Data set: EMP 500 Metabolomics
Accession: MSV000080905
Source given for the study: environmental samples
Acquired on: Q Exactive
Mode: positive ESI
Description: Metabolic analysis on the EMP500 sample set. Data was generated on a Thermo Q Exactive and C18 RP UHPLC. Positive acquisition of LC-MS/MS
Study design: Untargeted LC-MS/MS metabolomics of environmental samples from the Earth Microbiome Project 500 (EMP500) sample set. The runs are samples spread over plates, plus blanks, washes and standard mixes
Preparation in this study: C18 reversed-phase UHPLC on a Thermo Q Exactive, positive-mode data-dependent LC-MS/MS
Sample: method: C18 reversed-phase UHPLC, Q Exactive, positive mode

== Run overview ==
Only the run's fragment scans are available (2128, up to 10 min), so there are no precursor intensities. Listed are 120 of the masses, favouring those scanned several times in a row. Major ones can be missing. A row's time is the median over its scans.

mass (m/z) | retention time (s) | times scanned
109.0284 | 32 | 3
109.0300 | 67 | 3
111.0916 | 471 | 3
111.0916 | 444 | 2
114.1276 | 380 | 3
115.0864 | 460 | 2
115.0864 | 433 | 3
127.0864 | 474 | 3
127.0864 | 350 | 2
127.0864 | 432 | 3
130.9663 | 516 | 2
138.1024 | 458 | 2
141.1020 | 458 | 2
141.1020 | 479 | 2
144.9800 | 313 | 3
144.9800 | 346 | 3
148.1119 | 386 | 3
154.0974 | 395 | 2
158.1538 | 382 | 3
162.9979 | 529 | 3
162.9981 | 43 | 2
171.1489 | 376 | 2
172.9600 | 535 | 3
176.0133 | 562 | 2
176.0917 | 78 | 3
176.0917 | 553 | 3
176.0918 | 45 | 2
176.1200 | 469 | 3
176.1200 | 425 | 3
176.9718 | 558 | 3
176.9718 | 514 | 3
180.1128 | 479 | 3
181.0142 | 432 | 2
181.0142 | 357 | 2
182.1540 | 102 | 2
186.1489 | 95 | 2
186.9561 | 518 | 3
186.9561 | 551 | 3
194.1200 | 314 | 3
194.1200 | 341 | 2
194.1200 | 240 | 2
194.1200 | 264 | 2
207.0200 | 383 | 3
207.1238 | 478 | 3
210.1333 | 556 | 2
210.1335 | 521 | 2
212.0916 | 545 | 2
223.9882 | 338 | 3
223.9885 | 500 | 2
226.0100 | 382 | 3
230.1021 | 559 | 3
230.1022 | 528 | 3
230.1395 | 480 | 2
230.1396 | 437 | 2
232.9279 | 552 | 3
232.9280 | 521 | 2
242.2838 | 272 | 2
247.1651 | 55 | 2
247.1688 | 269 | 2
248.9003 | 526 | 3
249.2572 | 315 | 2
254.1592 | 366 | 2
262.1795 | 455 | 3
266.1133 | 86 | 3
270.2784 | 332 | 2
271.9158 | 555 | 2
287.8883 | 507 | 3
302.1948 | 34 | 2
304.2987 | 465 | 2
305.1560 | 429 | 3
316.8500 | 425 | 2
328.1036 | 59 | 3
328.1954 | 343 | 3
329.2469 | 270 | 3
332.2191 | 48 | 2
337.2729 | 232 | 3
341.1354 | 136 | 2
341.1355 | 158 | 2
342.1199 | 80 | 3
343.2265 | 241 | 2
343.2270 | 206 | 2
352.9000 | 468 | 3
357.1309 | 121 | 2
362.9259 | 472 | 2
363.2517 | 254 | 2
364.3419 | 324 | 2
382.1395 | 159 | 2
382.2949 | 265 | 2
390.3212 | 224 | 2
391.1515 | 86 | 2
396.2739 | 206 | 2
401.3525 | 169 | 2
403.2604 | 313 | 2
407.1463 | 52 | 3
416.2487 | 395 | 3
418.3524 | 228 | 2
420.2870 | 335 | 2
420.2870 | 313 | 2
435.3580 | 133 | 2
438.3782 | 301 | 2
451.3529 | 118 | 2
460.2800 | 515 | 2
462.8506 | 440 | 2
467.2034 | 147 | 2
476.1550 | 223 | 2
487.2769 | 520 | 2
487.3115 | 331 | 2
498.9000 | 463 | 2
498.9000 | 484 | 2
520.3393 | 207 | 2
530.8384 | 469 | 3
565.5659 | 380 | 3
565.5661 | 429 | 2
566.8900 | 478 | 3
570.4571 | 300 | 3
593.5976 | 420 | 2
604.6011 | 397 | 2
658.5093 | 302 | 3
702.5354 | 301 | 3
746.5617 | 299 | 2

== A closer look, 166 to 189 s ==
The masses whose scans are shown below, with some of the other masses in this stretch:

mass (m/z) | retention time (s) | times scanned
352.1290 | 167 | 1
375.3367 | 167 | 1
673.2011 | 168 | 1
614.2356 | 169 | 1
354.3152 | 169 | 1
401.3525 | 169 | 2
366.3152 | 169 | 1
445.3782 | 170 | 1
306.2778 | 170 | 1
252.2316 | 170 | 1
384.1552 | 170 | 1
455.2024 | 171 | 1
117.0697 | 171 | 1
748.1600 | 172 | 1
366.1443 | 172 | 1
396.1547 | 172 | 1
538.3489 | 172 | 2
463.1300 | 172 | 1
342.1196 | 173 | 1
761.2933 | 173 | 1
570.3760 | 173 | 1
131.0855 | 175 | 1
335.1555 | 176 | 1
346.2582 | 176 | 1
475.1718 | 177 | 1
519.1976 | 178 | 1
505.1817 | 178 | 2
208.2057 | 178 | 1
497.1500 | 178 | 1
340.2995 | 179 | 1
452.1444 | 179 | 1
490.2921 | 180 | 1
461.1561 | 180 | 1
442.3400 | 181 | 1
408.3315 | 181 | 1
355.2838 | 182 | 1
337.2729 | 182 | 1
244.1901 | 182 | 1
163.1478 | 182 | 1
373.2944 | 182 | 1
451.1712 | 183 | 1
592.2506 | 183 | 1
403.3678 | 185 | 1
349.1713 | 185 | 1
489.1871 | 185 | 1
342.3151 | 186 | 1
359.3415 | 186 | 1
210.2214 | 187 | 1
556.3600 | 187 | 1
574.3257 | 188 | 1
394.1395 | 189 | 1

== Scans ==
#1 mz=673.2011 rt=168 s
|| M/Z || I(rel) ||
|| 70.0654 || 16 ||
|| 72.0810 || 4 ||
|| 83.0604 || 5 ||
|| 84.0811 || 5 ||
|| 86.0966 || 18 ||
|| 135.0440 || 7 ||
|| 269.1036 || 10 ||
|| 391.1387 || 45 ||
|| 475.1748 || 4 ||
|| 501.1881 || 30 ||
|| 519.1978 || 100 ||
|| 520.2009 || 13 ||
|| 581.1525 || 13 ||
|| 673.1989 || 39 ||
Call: Fragments with one fitting formula: 86.0966 C5H12N+, 84.0811 C5H10N+, 70.0654 C4H8N+. Candidate ion formulas, none certain: C35H33N2O12+, score 0.14.

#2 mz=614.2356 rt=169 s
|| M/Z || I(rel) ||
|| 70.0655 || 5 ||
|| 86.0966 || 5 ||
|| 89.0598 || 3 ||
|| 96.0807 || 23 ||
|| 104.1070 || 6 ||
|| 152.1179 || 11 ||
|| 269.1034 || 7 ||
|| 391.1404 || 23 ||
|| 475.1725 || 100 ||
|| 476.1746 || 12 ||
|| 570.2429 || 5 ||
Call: Fragments with one fitting formula: 152.1179 C8H14N3+, 104.1070 C5H14NO+, 96.0807 C6H10N+.

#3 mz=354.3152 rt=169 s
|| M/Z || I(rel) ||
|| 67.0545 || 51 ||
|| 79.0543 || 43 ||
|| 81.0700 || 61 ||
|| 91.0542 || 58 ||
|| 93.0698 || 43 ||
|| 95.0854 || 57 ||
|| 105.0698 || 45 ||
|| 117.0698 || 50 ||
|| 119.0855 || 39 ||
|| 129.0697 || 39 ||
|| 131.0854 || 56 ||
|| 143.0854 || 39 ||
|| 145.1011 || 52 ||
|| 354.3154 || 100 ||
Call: Fragments with one fitting formula: 145.1011 C11H13+, 143.0854 C11H11+, 131.0854 C10H11+, 129.0697 C10H9+, 119.0855 C9H11+, 117.0698 C9H9+, 105.0698 C8H9+, 95.0854 C7H11+, 93.0698 C7H9+, 91.0542 C7H7+, 81.0700 C6H9+, 79.0543 C6H7+, 67.0545 C5H7+.

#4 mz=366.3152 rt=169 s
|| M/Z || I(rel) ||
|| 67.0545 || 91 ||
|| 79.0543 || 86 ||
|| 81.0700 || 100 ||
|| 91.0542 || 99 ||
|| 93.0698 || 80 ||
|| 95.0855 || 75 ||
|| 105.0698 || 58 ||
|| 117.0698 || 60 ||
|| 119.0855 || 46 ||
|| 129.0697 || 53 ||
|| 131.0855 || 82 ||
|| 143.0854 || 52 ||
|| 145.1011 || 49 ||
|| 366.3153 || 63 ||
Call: Tentative composition C26H40N+. Another ion of the same compound would help confirm this.
Peaks: m/z 366.3153 precursor; m/z 145.1011 C11H13+; m/z 143.0854 C11H11+; m/z 131.0855 C10H11+; m/z 129.0697 C10H9+; m/z 119.0855 C9H11+; m/z 117.0698 C9H9+; m/z 105.0698 C8H9+; m/z 95.0855 C7H11+; m/z 93.0698 C7H9+; m/z 91.0542 C7H7+; m/z 81.0700 C6H9+; m/z 79.0543 C6H7+; m/z 67.0545 C5H7+

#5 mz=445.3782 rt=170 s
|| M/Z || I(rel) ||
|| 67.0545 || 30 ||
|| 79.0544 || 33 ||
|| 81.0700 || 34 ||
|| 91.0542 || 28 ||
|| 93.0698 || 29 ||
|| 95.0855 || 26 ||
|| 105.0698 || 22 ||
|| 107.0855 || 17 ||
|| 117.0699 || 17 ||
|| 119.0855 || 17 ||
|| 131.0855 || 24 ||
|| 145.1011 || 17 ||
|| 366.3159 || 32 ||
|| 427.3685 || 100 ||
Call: Tentative composition C28H49N2O2+. Another ion of the same compound would help confirm this.
Peaks: m/z 427.3685 C28H47N2O+ (loss of H2O); m/z 366.3159 C26H40N+; m/z 145.1011 C11H13+; m/z 131.0855 C10H11+; m/z 119.0855 C9H11+; m/z 117.0699 C9H9+; m/z 107.0855 C8H11+; m/z 105.0698 C8H9+; m/z 95.0855 C7H11+; m/z 93.0698 C7H9+; m/z 91.0542 C7H7+; m/z 81.0700 C6H9+; m/z 79.0544 C6H7+; m/z 67.0545 C5H7+

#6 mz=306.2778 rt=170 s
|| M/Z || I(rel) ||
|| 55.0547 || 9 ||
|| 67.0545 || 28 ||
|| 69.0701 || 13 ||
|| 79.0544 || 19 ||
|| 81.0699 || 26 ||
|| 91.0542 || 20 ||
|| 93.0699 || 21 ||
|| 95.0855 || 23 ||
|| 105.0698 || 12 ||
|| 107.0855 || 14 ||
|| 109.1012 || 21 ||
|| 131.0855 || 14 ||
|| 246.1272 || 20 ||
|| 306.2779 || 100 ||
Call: Tentative composition C20H36NO+.
Peaks: m/z 306.2779 precursor; m/z 131.0855 C10H11+; m/z 109.1012 C8H13+ (loss of C12H23NO); m/z 107.0855 C8H11+ (loss of C12H25NO); m/z 105.0698 C8H9+; m/z 95.0855 C7H11+; m/z 93.0699 C7H9+; m/z 91.0542 C7H7+; m/z 81.0699 C6H9+; m/z 79.0544 C6H7+; m/z 69.0701 C5H9+; m/z 67.0545 C5H7+; m/z 55.0547 C4H7+

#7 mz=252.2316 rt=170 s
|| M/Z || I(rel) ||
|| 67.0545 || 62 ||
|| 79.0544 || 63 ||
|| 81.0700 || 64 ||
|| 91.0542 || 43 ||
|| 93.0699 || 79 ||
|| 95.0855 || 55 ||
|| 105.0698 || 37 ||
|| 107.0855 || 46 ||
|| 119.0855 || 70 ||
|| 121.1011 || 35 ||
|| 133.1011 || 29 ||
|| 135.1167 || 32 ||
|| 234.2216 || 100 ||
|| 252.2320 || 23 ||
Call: C16H30NO+; most likely C16H29NO as [M+H]+. No structure assigned.
Peaks: m/z 252.2320 precursor; m/z 234.2216 C16H28N+ (loss of H2O); m/z 135.1167 C10H15+ (loss of C6H15NO); m/z 133.1011 C10H13+; m/z 121.1011 C9H13+ (loss of C7H17NO); m/z 119.0855 C9H11+; m/z 107.0855 C8H11+ (loss of C8H19NO); m/z 105.0698 C8H9+; m/z 95.0855 C7H11+ (loss of C9H19NO); m/z 93.0699 C7H9+ (loss of C9H21NO); m/z 91.0542 C7H7+; m/z 81.0700 C6H9+ (loss of C10H21NO); m/z 79.0544 C6H7+ (loss of C10H23NO); m/z 67.0545 C5H7+ (loss of C11H23NO)

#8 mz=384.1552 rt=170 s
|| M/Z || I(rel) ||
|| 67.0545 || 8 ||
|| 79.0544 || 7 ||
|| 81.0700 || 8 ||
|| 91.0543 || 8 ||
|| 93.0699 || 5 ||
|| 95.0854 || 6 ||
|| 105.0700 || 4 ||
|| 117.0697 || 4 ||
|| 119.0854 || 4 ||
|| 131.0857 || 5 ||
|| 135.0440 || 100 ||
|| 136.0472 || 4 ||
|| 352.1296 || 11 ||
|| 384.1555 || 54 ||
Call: Neutral losses: CH4O to 352.1296. Candidate ion formulas, none certain: C20H22N3O5+, score 0.56. If right, neutral C20H21N3O5, [M+H]+. Assuming C20H22N3O5+: assigned ions: 352.1296 C19H18N3O4+, 135.0440 C8H7O2+, 131.0857 C10H11+, 105.0700 C8H9+, 95.0854 C7H11+, 93.0699 C7H9+, 91.0543 C7H7+, 81.0700 C6H9+, 79.0544 C6H7+, 67.0545 C5H7+.

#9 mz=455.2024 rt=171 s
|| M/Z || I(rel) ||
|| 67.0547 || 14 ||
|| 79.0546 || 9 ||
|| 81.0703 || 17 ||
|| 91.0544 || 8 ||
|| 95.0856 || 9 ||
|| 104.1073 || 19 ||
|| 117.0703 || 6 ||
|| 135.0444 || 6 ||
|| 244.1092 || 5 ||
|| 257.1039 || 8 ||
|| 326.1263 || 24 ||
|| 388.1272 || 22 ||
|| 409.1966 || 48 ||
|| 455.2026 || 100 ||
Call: Tentative composition C24H32NaO7+.
Peaks: m/z 455.2026 precursor; m/z 409.1966 C23H30NaO5+ (loss of CH2O2); m/z 244.1092 C15H16O3+•; m/z 135.0444 C8H7O2+; m/z 117.0703 C9H9+; m/z 95.0856 C7H11+; m/z 91.0544 C7H7+; m/z 81.0703 C6H9+; m/z 79.0546 C6H7+; m/z 67.0547 C5H7+

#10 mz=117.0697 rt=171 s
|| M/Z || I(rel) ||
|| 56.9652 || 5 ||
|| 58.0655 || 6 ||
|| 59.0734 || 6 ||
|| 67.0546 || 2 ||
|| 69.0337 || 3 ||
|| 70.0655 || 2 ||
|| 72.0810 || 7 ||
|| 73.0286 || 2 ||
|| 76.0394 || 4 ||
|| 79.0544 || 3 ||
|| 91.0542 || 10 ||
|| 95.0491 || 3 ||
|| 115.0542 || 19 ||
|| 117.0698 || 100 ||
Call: Fragments with one fitting formula: 115.0542 C9H7+, 91.0542 C7H7+, 67.0546 C5H7+.

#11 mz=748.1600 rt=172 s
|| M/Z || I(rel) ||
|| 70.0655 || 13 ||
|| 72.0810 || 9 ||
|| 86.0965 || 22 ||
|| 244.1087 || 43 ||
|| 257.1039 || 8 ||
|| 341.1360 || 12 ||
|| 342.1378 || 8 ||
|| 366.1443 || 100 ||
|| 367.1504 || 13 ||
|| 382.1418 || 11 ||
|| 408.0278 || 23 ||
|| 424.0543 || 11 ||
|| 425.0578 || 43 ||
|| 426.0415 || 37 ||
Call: Neutral losses: C12H20O10 to 424.0543. Fragments with one fitting formula: 86.0965 C5H12N+, 72.0810 C4H10N+, 70.0655 C4H8N+.

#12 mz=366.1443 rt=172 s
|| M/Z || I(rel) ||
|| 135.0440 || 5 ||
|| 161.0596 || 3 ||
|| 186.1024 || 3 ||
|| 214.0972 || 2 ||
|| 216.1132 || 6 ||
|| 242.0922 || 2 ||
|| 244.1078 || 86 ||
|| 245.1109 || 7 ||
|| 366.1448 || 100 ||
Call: Composition C20H20N3O4+; not identified further. Likely class: Benzodioxoles.
Peaks: m/z 366.1448 precursor; m/z 244.1078 C13H14N3O2+ (loss of C7H6O2); m/z 216.1132 C12H14N3O+ (loss of C8H6O3); m/z 135.0440 C8H7O2+

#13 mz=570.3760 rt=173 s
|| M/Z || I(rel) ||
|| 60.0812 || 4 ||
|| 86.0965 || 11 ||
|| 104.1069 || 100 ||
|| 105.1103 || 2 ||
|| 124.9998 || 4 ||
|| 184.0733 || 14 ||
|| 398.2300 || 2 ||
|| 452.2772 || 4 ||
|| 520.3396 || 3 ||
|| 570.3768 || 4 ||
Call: Candidate ion formulas, none certain: C27H57NO9P+, score 0.58; C32H53NNaO6+, score 0.11. If right, neutral C27H56NO9P, [M+H]+. Assuming C27H57NO9P+: assigned ions: 452.2772 C21H43NO7P+, 184.0733 C5H15NO4P+, 104.1069 C5H14NO+, 86.0965 C5H12N+.

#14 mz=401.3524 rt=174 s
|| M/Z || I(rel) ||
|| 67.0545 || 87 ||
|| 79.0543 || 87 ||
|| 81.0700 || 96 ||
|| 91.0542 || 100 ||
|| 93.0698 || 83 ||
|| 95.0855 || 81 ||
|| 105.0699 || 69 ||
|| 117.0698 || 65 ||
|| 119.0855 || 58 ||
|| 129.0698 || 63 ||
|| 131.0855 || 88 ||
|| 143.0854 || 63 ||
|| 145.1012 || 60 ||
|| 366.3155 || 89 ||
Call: C26H45N2O+; most likely C26H44N2O as [M+H]+. No structure assigned.
Peaks: m/z 366.3155 C26H40N+ (loss of H2O + NH3); m/z 145.1012 C11H13+; m/z 143.0854 C11H11+; m/z 131.0855 C10H11+; m/z 129.0698 C10H9+; m/z 119.0855 C9H11+; m/z 117.0698 C9H9+; m/z 105.0699 C8H9+; m/z 95.0855 C7H11+; m/z 93.0698 C7H9+; m/z 91.0542 C7H7+; m/z 81.0700 C6H9+; m/z 79.0543 C6H7+; m/z 67.0545 C5H7+

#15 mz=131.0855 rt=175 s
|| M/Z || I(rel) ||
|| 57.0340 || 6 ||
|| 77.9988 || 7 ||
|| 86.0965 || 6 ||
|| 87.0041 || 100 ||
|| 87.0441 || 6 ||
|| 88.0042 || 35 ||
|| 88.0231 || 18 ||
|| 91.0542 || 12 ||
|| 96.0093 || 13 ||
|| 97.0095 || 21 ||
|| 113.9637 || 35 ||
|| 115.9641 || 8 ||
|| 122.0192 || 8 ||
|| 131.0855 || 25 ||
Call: Tentative composition C10H11+. Possibly formed in the source. Much of the strong signal is not assigned to this ion.

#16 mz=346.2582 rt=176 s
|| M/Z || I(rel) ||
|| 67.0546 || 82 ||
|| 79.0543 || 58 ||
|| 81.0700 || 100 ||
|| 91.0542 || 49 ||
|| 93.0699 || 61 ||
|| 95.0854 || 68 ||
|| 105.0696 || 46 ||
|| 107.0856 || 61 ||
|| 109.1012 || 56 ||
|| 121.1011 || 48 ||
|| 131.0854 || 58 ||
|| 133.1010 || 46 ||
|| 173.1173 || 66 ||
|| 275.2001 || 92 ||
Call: C18H36NO5+; most likely C18H32O5 as [M+NH4]+. No structure assigned.
Peaks: m/z 275.2001 C18H27O2+; m/z 173.1173 C9H17O3+ (loss of C9H19NO2); m/z 133.1010 C10H13+; m/z 131.0854 C10H11+; m/z 121.1011 C9H13+; m/z 109.1012 C8H13+; m/z 107.0856 C8H11+; m/z 105.0696 C8H9+; m/z 95.0854 C7H11+; m/z 93.0699 C7H9+; m/z 91.0542 C7H7+; m/z 81.0700 C6H9+; m/z 79.0543 C6H7+; m/z 67.0546 C5H7+

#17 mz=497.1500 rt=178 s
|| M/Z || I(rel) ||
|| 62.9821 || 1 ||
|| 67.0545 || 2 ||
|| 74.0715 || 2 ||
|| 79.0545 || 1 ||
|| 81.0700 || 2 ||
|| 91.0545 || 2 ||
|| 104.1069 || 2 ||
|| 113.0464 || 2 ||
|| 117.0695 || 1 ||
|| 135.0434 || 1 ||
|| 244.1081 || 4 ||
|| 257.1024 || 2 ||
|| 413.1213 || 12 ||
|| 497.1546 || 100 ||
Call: Fragments with one fitting formula: 117.0695 C9H9+, 104.1069 C5H14NO+, 91.0545 C7H7+, 81.0700 C6H9+, 79.0545 C6H7+, 74.0715 C2H8N3+, 67.0545 C5H7+. Candidate ion formulas, none certain: C20H25N4O11+, score 0.09.

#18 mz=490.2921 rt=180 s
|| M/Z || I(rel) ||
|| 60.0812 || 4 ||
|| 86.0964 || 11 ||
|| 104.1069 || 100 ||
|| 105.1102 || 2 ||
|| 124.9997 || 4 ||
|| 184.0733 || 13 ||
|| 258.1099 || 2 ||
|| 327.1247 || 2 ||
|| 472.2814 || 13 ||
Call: C24H45NO7P+; most likely C24H44NO7P as [M+H]+. No structure assigned.
Peaks: m/z 472.2814 C24H43NO6P+ (loss of H2O); m/z 184.0733 C5H15NO4P+; m/z 124.9997 C2H6O4P+; m/z 104.1069 C5H14NO+; m/z 86.0964 C5H12N+

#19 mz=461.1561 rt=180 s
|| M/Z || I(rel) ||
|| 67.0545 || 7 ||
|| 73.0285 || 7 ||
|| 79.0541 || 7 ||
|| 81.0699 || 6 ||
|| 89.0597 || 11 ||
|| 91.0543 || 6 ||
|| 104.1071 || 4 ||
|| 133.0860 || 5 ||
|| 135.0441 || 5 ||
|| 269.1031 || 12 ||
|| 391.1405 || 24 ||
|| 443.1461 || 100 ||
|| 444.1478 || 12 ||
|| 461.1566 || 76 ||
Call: Neutral losses: H2O to 443.1461. Fragments with one fitting formula: 133.0860 C6H13O3+, 91.0543 C7H7+, 89.0597 C4H9O2+, 81.0699 C6H9+, 79.0541 C6H7+, 73.0285 C3H5O2+, 67.0545 C5H7+.

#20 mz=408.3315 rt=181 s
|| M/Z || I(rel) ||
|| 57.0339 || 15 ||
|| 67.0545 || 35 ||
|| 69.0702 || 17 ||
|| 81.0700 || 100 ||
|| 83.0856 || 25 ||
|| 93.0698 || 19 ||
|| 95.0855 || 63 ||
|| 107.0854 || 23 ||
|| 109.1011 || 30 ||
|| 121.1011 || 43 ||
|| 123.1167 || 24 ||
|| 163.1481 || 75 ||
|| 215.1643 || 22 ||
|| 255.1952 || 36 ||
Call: Ion C21H46NO6+; neutral C21H42O6, RDBE 1; structure open.
Peaks: m/z 215.1643 C12H23O3+; m/z 163.1481 C12H19+; m/z 123.1167 C9H15+; m/z 121.1011 C9H13+; m/z 109.1011 C8H13+; m/z 107.0854 C8H11+; m/z 95.0855 C7H11+; m/z 93.0698 C7H9+; m/z 83.0856 C6H11+; m/z 81.0700 C6H9+; m/z 69.0702 C5H9+; m/z 67.0545 C5H7+; m/z 57.0339 C3H5O+

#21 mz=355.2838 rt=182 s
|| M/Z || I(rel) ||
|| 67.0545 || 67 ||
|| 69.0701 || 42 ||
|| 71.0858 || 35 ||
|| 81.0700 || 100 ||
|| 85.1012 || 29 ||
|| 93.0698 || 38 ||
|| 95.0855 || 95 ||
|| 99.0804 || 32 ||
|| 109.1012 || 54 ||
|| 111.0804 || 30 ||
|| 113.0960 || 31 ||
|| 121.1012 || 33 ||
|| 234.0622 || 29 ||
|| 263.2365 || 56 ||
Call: Composition C21H39O4+; not identified further.
Peaks: m/z 263.2365 C18H31O+ (loss of C3H8O3); m/z 121.1012 C9H13+; m/z 113.0960 C7H13O+; m/z 111.0804 C7H11O+; m/z 109.1012 C8H13+; m/z 99.0804 C6H11O+; m/z 95.0855 C7H11+; m/z 93.0698 C7H9+; m/z 85.1012 C6H13+; m/z 81.0700 C6H9+; m/z 71.0858 C5H11+; m/z 69.0701 C5H9+; m/z 67.0545 C5H7+

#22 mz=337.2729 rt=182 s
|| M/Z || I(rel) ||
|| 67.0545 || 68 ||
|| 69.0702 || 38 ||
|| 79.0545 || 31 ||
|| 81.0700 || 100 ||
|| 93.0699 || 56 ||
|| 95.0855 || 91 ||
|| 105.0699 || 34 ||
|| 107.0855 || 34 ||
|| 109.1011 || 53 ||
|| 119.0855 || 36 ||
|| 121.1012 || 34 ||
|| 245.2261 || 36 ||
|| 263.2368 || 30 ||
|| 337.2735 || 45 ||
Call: Composition C21H37O3+; not identified further.
Peaks: m/z 337.2735 precursor; m/z 263.2368 C18H31O+ (loss of C3H6O2); m/z 245.2261 C18H29+ (loss of C3H8O3); m/z 121.1012 C9H13+; m/z 119.0855 C9H11+; m/z 109.1011 C8H13+; m/z 107.0855 C8H11+; m/z 105.0699 C8H9+; m/z 95.0855 C7H11+; m/z 93.0699 C7H9+; m/z 81.0700 C6H9+; m/z 79.0545 C6H7+; m/z 69.0702 C5H9+; m/z 67.0545 C5H7+

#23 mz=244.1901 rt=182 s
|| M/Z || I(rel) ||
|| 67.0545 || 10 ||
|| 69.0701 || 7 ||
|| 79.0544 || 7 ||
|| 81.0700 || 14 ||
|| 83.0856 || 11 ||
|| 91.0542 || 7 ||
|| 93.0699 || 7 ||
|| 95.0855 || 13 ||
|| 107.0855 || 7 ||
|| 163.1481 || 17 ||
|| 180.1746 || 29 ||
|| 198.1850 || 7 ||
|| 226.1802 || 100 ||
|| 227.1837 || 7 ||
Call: C13H26NO3+; most likely C13H25NO3 as [M+H]+. No structure assigned. Likely class: Fatty Acyls.
Peaks: m/z 226.1802 C13H24NO2+ (loss of H2O); m/z 198.1850 C12H24NO+ (loss of CH2O2); m/z 180.1746 C12H22N+ (loss of CH2O2 + H2O); m/z 163.1481 C12H19+; m/z 107.0855 C8H11+; m/z 95.0855 C7H11+ (loss of C6H15NO3); m/z 93.0699 C7H9+; m/z 91.0542 C7H7+; m/z 83.0856 C6H11+ (loss of C7H15NO3); m/z 81.0700 C6H9+ (loss of C7H17NO3); m/z 79.0544 C6H7+; m/z 69.0701 C5H9+ (loss of C8H17NO3); m/z 67.0545 C5H7+ (loss of C8H19NO3)
Structure candidates for C13H25NO3 [M+H]+, most likely first: 0.21 13-amino-13-oxotridecanoic acid, NC(=O)CCCCCCCCCCCC(=O)O (in silico); 0.79 other

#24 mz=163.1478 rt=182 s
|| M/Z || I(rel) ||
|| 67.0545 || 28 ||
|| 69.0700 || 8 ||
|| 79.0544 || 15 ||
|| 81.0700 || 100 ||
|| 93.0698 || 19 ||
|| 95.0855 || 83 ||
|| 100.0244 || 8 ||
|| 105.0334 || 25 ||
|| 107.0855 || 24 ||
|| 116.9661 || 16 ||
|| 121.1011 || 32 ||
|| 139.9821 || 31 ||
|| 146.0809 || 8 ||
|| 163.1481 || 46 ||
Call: Composition C12H19+; not identified further.
Peaks: m/z 163.1481 precursor; m/z 121.1011 C9H13+ (loss of C3H6); m/z 107.0855 C8H11+ (loss of C4H8); m/z 95.0855 C7H11+ (loss of C5H8); m/z 93.0698 C7H9+ (loss of C5H10); m/z 81.0700 C6H9+ (loss of C6H10); m/z 79.0544 C6H7+ (loss of C6H12); m/z 69.0700 C5H9+ (loss of C7H10); m/z 67.0545 C5H7+ (loss of C7H12)

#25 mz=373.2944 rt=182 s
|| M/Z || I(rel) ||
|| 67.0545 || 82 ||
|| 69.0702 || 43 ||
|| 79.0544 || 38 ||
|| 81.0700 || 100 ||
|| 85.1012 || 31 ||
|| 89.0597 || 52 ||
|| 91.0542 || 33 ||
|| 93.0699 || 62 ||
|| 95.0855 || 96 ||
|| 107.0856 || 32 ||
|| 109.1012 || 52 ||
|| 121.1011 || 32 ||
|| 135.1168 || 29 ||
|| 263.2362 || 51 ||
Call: Tentatively the lipid MG 18:1;O (C21H40O5, [M+H]+).
Peaks: m/z 263.2362 C18H31O+; m/z 135.1168 C10H15+; m/z 121.1011 C9H13+; m/z 109.1012 C8H13+; m/z 107.0856 C8H11+; m/z 95.0855 C7H11+; m/z 93.0699 C7H9+; m/z 91.0542 C7H7+; m/z 85.1012 C6H13+; m/z 81.0700 C6H9+; m/z 79.0544 C6H7+; m/z 69.0702 C5H9+; m/z 67.0545 C5H7+

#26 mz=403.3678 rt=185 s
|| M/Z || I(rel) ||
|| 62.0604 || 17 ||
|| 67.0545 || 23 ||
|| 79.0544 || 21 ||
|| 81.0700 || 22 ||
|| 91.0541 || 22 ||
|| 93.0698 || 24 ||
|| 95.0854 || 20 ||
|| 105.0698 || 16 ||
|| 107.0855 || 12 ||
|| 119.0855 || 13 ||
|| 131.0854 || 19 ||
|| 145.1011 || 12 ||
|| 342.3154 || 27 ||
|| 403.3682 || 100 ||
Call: C26H47N2O+; most likely C26H46N2O as [M+H]+. No structure assigned.
Peaks: m/z 403.3682 precursor; m/z 342.3154 C24H40N+ (loss of C2H7NO); m/z 145.1011 C11H13+; m/z 131.0854 C10H11+; m/z 119.0855 C9H11+; m/z 107.0855 C8H11+; m/z 105.0698 C8H9+; m/z 95.0854 C7H11+; m/z 93.0698 C7H9+; m/z 91.0541 C7H7+; m/z 81.0700 C6H9+; m/z 79.0544 C6H7+; m/z 67.0545 C5H7+; m/z 62.0604 C2H8NO+

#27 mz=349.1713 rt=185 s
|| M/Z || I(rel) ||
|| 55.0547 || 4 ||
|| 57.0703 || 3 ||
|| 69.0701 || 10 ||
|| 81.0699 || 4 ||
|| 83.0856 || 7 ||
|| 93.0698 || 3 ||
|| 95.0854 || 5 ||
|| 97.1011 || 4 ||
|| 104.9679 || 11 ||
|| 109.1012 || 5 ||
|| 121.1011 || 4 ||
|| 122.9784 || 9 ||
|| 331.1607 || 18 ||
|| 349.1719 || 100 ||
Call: Neutral losses: H2O to 331.1607. Fragments with one fitting formula: 121.1011 C9H13+, 109.1012 C8H13+, 97.1011 C7H13+, 95.0854 C7H11+, 93.0698 C7H9+, 83.0856 C6H11+, 81.0699 C6H9+, 69.0701 C5H9+, 57.0703 C4H9+, 55.0547 C4H7+.

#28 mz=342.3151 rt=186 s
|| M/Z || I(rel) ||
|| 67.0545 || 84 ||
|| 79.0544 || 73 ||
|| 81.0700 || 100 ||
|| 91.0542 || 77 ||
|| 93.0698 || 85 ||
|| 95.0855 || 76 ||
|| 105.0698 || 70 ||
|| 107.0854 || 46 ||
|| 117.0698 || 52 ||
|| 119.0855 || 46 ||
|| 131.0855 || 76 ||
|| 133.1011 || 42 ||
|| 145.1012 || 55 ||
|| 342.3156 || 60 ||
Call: Composition C24H40N+; not identified further. Another ion of the same compound would help confirm this.
Peaks: m/z 342.3156 precursor; m/z 145.1012 C11H13+ (loss of C13H27N); m/z 133.1011 C10H13+; m/z 131.0855 C10H11+; m/z 119.0855 C9H11+; m/z 117.0698 C9H9+; m/z 107.0854 C8H11+; m/z 105.0698 C8H9+; m/z 95.0855 C7H11+; m/z 93.0698 C7H9+; m/z 91.0542 C7H7+; m/z 81.0700 C6H9+; m/z 79.0544 C6H7+; m/z 67.0545 C5H7+

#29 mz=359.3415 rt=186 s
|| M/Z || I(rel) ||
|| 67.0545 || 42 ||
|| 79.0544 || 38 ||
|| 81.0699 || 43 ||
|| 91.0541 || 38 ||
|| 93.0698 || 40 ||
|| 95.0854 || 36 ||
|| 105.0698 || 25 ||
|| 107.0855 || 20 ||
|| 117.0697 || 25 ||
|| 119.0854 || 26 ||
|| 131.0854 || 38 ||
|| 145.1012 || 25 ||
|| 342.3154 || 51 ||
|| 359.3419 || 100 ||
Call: C24H43N2+; most likely C24H42N2 as [M+H]+. No structure assigned.
Peaks: m/z 359.3419 precursor; m/z 342.3154 C24H40N+ (loss of NH3); m/z 145.1012 C11H13+; m/z 131.0854 C10H11+; m/z 119.0854 C9H11+; m/z 117.0697 C9H9+; m/z 107.0855 C8H11+; m/z 105.0698 C8H9+; m/z 95.0854 C7H11+; m/z 93.0698 C7H9+; m/z 91.0541 C7H7+; m/z 81.0699 C6H9+; m/z 79.0544 C6H7+; m/z 67.0545 C5H7+

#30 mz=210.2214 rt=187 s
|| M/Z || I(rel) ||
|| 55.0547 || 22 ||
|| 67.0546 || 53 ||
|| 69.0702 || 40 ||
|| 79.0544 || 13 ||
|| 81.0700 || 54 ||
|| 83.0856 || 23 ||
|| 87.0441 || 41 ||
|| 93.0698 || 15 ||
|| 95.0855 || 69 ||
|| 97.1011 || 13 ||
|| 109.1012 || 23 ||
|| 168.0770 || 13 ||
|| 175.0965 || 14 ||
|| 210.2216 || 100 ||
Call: Composition C14H28N+; not identified further.
Peaks: m/z 210.2216 precursor; m/z 109.1012 C8H13+ (loss of C6H15N); m/z 97.1011 C7H13+ (loss of C7H15N); m/z 95.0855 C7H11+ (loss of C7H17N); m/z 93.0698 C7H9+; m/z 83.0856 C6H11+ (loss of C8H17N); m/z 81.0700 C6H9+ (loss of C8H19N); m/z 79.0544 C6H7+; m/z 69.0702 C5H9+ (loss of C9H19N); m/z 67.0546 C5H7+ (loss of C9H21N); m/z 55.0547 C4H7+ (loss of C10H21N)

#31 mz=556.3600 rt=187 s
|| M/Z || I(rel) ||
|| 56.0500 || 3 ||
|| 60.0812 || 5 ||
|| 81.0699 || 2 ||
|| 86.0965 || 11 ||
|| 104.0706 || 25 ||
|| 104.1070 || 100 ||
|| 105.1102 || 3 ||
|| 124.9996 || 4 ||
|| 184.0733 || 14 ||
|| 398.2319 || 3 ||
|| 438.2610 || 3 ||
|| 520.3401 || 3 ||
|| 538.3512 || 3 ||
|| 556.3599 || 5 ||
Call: Tentatively the lipid LPC 18:0;O2 (C26H54NO9P, [M+H]+).
Peaks: m/z 556.3599 precursor; m/z 184.0733 C5H15NO4P+; m/z 104.1070 C5H14NO+; m/z 104.0706 C4H10NO2+; m/z 86.0965 C5H12N+; m/z 60.0812 C3H10N+

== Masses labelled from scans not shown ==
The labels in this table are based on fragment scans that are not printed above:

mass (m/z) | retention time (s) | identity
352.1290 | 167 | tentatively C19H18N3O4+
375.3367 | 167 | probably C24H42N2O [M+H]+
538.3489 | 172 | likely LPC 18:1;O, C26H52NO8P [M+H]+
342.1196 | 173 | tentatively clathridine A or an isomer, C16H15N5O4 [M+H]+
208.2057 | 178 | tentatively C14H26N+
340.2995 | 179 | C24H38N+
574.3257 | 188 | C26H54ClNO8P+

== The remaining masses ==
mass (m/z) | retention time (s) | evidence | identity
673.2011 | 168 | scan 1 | not assigned
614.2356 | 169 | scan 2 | not assigned
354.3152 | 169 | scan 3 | not assigned
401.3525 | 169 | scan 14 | probably C26H44N2O [M+H]+
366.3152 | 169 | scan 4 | tentatively C26H40N+
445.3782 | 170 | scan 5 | tentatively C28H49N2O2+
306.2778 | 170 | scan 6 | tentatively C20H36NO+
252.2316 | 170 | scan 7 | probably C16H29NO [M+H]+
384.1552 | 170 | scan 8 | not assigned
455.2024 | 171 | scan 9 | tentatively C24H32NaO7+
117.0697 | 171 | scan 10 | not assigned
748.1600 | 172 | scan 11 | not assigned
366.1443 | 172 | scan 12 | C20H20N3O4+
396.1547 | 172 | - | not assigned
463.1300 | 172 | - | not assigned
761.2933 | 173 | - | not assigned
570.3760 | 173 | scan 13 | not assigned
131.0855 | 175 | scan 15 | tentatively C10H11+ (the spectrum may be mixed)
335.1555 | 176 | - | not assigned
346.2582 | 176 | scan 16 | probably C18H32O5 [M+NH4]+
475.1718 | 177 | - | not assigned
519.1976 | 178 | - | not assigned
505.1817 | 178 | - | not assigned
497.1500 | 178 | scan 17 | not assigned
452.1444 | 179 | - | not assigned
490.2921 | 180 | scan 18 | probably C24H44NO7P [M+H]+
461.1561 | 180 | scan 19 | not assigned
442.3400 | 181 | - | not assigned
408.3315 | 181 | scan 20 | C21H46NO6+
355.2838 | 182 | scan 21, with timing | probably [M+H-H2O]+ of the molecule that gives 373.2944 (tentatively MG 18:1;O)
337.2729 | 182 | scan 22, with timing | probably [M+H-2H2O]+ of the molecule that gives 373.2944 (tentatively MG 18:1;O)
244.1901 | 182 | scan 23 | probably C13H25NO3 [M+H]+
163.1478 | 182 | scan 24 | C12H19+
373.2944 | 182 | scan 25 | tentatively MG 18:1;O, C21H40O5 [M+H]+
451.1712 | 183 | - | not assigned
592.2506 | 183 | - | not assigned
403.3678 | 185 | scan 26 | probably C26H46N2O [M+H]+
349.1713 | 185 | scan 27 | not assigned
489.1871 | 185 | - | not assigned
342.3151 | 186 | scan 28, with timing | probably [M+H-NH3]+ of the molecule that gives 359.3415 (C24H42N2)
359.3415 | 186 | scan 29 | probably C24H42N2 [M+H]+
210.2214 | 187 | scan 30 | C14H28N+
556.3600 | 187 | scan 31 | tentatively LPC 18:0;O2, C26H54NO9P [M+H]+
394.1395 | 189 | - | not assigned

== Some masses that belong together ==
- At 182 s, 3 masses probably come from one molecule, tentatively MG 18:1;O (C21H40O5): 373.2944 [M+H]+, 355.2838 [M+H-H2O]+ and 337.2729 [M+H-2H2O]+.
- At 186 s, 2 masses probably come from one molecule, C24H42N2: 359.3415 [M+H]+ and 342.3151 [M+H-NH3]+.